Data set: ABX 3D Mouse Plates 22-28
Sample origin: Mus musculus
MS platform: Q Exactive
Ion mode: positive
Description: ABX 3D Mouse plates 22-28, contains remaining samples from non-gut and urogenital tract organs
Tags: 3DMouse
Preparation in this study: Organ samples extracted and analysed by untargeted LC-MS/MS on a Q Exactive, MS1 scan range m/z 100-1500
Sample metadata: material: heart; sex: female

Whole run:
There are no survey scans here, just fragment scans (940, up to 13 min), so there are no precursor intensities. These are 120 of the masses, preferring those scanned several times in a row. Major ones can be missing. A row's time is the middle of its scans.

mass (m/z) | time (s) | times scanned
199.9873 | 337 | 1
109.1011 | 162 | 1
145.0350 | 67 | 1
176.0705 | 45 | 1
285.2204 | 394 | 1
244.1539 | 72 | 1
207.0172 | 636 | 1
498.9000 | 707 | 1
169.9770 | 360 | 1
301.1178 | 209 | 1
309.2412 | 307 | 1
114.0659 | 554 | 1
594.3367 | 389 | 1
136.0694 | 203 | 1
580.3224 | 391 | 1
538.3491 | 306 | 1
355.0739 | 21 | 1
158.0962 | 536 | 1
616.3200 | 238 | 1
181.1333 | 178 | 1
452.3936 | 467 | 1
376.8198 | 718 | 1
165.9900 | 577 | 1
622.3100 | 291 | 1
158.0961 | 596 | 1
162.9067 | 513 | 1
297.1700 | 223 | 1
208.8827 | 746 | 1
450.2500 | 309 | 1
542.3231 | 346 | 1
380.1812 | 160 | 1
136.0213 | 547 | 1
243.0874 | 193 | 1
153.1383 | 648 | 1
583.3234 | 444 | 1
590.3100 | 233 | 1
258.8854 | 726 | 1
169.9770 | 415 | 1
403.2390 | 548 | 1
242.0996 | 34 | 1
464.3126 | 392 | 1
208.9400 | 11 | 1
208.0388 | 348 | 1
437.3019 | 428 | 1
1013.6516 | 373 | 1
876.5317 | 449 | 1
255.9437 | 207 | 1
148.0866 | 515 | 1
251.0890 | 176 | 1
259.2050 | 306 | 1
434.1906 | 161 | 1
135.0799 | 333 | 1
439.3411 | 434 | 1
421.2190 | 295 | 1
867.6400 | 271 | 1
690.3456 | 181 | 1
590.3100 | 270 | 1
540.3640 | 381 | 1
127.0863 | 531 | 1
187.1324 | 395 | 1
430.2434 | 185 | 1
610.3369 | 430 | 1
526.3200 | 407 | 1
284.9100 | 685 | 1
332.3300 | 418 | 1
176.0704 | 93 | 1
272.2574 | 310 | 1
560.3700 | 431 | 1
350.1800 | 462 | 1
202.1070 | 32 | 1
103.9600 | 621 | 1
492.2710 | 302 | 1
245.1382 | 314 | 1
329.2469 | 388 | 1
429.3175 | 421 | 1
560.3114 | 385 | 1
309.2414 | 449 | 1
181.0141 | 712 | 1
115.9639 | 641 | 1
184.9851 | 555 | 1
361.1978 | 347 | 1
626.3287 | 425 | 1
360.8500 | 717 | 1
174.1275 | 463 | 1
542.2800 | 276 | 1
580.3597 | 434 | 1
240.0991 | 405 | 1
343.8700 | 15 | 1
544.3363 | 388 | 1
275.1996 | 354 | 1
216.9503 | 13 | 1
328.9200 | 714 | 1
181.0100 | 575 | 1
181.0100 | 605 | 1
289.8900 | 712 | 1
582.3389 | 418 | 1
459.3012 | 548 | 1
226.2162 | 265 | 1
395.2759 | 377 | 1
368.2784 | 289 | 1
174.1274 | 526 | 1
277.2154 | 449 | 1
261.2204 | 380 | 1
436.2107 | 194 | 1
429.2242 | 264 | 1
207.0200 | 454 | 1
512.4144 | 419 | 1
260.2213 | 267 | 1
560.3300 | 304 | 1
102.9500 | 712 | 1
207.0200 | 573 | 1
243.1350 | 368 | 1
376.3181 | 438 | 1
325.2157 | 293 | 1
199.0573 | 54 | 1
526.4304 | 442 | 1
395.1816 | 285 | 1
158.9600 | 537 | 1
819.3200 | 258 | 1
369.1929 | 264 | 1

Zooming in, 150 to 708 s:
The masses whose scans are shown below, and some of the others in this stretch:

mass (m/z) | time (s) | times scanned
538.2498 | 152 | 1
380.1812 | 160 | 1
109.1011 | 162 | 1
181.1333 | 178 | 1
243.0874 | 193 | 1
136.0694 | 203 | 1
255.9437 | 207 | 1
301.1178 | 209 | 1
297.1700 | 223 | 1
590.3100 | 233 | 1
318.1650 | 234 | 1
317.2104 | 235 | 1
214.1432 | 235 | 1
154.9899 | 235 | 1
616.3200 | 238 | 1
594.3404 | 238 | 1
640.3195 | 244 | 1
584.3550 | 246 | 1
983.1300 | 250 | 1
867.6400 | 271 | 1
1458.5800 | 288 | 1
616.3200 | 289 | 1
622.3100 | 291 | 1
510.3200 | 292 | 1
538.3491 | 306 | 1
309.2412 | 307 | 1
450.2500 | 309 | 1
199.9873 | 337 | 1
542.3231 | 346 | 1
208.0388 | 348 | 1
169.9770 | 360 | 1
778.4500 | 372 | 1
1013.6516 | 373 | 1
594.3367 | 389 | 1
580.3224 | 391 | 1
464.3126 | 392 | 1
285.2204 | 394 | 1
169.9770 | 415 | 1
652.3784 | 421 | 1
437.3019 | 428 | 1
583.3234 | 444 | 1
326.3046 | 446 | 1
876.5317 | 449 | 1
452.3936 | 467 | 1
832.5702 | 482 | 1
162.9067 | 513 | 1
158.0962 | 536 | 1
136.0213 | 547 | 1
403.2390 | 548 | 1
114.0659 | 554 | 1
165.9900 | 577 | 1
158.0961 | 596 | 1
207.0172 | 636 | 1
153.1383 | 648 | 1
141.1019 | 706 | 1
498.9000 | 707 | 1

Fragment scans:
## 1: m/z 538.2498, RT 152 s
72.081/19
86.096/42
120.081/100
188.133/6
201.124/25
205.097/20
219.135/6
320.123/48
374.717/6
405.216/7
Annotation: Ion C24H36N5O9+, likely [M+H]+ of C24H35N5O9; structure open. Estimated probability 0.98. Class: Polypeptides.

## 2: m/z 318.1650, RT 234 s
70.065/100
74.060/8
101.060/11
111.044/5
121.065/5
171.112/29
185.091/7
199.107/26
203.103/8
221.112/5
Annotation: Peaks explained: 171.112 C8H15N2O2+, 70.065 C4H8N+. Tentatively Pro-Thr-Thr, CC(O)C(NC(=O)C(NC(=O)C1CCCN1)C(C)O)C(=O)O or a related isomer (C13H23N3O6, [M+H]+). Estimated probability 0.67.

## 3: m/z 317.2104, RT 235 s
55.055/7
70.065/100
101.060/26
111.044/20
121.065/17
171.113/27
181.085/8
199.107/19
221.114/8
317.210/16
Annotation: By mass alone: 121.065 C8H9O+, 111.044 C6H7O2+, 101.060 C5H9O2+, 70.065 C4H8N+, 55.055 C4H7+.

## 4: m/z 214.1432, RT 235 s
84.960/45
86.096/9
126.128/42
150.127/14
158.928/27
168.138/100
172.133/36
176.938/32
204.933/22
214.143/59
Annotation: Neutral losses: C2H2O to 172.133, CH2O2 to 168.138, CH2O2 + H2O to 150.127. Assigned ions: 172.133 C9H18NO2+, 168.138 C10H18NO+, 126.128 C8H16N+. Ion C11H20NO3+, likely [M+H]+ of C11H19NO3; structure open. Estimated probability 0.86. Class: Carboxylic acids and derivatives.
Chance of each structure for C11H19NO3 [M+H]+: 4-methyl-2-[[(Z)-4-oxopent-2-en-2-yl]amino]pentanoic acid, CC(=O)C=C(C)NC(CC(C)C)C(=O)O (0.18); CCC(C)C(NC(C)=CC(C)=O)C(=O)O (in silico) (0.03); something else (0.79)

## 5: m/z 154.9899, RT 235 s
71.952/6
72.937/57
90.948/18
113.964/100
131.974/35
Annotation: Likely inorganic or metal-containing ion. Estimated probability 0.80.

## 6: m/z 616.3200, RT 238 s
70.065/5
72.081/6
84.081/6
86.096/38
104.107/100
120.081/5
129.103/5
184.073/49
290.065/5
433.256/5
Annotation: Ion formula probably C28H52NNaO10P+. Another ion of the same compound would help confirm this. Estimated probability 0.70.

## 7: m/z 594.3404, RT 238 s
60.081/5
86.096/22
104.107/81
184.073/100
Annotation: Ion formula probably C28H53NO10P+. This scan alone may not settle the call. Estimated probability 0.72.

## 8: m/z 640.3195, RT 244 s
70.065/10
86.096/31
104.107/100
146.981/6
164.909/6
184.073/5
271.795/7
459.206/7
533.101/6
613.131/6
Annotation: Fragment formulas: 146.981 C2H5NaO4P+, 104.107 C5H14NO+, 86.096 C5H12N+, 70.065 C4H8N+. Likely the lipid PC 22:4;O2 (C30H52NO10P, [M+Na]+). Estimated probability 0.71.

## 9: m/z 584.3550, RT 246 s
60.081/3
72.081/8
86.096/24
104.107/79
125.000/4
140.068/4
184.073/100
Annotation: By mass alone: 104.107 C5H14NO+, 86.096 C5H12N+, 72.081 C4H10N+.

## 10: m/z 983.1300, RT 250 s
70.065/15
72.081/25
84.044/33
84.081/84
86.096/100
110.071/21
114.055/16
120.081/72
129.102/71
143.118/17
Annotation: By mass alone: 129.102 C6H13N2O+, 120.081 C8H10N+, 86.096 C5H12N+, 84.081 C5H10N+, 84.044 C4H6NO+.

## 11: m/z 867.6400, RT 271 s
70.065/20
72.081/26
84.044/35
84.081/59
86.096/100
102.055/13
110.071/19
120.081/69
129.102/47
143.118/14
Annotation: By mass alone: 129.102 C6H13N2O+, 120.081 C8H10N+, 86.096 C5H12N+, 84.081 C5H10N+, 84.044 C4H6NO+.

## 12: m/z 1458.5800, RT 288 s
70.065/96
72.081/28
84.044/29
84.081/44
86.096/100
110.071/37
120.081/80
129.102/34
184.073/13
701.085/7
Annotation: By mass alone: 120.081 C8H10N+, 110.071 C5H8N3+, 86.096 C5H12N+, 84.081 C5H10N+, 70.065 C4H8N+.

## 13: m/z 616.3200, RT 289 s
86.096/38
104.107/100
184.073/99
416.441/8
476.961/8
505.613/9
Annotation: Fragments: 184.073 C5H15NO4P+, 104.107 C5H14NO+, 86.096 C5H12N+. A weak lead: LPC 22:6;O3, C30H50NO10P, [M+H]+. Estimated probability 0.64.

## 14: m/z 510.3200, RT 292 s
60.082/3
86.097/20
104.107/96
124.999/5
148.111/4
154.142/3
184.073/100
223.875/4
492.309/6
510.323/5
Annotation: The ion is C24H49NO8P+. Estimated probability 1.00. Class: Glycerophospholipids.

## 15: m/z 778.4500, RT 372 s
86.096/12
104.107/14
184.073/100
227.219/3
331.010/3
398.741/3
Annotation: By mass alone: 104.107 C5H14NO+, 86.096 C5H12N+.

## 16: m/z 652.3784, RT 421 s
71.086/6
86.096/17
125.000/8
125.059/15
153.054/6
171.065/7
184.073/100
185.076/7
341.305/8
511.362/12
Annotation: Fragments: 511.362 C29H51O7+, 341.305 C21H41O3+, 184.073 C5H15NO4P+, 125.059 C7H9O2+, 125.000 C2H6O4P+, 86.096 C5H12N+. The ion is C31H59NO11P+. Estimated probability 0.97. Class: Glycerophospholipids.

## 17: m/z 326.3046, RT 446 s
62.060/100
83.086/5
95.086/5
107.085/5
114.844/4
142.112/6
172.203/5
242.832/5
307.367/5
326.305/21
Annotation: Peaks explained: 95.086 C7H11+, 62.060 C2H8NO+. Lipid: NAE 18:1 (C20H39NO2, [M+H]+).

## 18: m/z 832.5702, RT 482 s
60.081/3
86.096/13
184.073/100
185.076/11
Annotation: Fragments: 184.073 C5H15NO4P+, 86.096 C5H12N+. Ion formula probably C44H83NO11P+. Estimated probability 0.72. Class: Glycerophospholipids.

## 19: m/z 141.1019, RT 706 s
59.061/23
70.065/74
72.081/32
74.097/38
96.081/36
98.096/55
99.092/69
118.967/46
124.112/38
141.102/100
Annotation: Assigned ions: 99.092 C5H11N2+, 98.096 C6H12N+, 74.097 C4H12N+, 70.065 C4H8N+. The ion is C7H13N2O+. Estimated probability 1.00.

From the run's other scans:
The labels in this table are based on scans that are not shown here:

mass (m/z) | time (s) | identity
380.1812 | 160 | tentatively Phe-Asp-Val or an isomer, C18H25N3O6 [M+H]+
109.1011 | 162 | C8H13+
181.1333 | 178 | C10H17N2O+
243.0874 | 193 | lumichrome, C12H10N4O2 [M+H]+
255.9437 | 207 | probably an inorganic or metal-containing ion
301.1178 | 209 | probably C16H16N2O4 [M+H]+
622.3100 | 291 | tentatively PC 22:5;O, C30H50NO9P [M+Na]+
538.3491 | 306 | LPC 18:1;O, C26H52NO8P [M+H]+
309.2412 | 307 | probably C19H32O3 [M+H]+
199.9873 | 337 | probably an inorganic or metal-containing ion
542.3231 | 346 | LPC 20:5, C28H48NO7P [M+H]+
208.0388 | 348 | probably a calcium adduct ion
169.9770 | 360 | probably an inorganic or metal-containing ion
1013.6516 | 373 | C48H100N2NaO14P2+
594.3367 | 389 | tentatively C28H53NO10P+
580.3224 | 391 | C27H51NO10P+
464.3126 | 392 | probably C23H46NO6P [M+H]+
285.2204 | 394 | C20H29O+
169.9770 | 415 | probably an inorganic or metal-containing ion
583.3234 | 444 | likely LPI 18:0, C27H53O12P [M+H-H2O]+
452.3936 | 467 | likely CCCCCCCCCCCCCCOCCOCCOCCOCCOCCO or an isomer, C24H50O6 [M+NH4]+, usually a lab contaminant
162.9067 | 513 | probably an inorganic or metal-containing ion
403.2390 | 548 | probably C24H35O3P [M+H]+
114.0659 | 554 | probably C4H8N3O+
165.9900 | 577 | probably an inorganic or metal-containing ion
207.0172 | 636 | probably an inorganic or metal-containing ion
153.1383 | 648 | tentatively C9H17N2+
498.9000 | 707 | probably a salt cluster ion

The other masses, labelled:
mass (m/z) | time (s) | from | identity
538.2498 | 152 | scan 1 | probably C24H35N5O9 [M+H]+
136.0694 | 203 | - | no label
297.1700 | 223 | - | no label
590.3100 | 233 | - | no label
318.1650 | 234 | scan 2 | tentatively Pro-Thr-Thr or an isomer, C13H23N3O6 [M+H]+
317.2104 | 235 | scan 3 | no label
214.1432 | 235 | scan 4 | probably C11H19NO3 [M+H]+
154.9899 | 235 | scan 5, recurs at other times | probably an inorganic or metal-containing ion (perhaps background, or a peak's tail)
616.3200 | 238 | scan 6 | tentatively C28H52NNaO10P+
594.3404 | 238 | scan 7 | tentatively C28H53NO10P+
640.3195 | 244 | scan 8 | likely PC 22:4;O2, C30H52NO10P [M+Na]+
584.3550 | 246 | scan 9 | no label
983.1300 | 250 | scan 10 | no label
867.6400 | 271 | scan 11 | no label
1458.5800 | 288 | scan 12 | no label
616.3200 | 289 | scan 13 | tentatively LPC 22:6;O3, C30H50NO10P [M+H]+
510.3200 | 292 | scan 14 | C24H49NO8P+
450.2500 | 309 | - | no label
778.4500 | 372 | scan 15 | no label
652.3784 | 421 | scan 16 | C31H59NO11P+
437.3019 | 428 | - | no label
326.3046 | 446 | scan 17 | NAE 18:1, C20H39NO2 [M+H]+
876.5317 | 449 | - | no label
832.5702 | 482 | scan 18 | tentatively C44H83NO11P+
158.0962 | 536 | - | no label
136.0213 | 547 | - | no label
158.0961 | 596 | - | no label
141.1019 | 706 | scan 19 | C7H13N2O+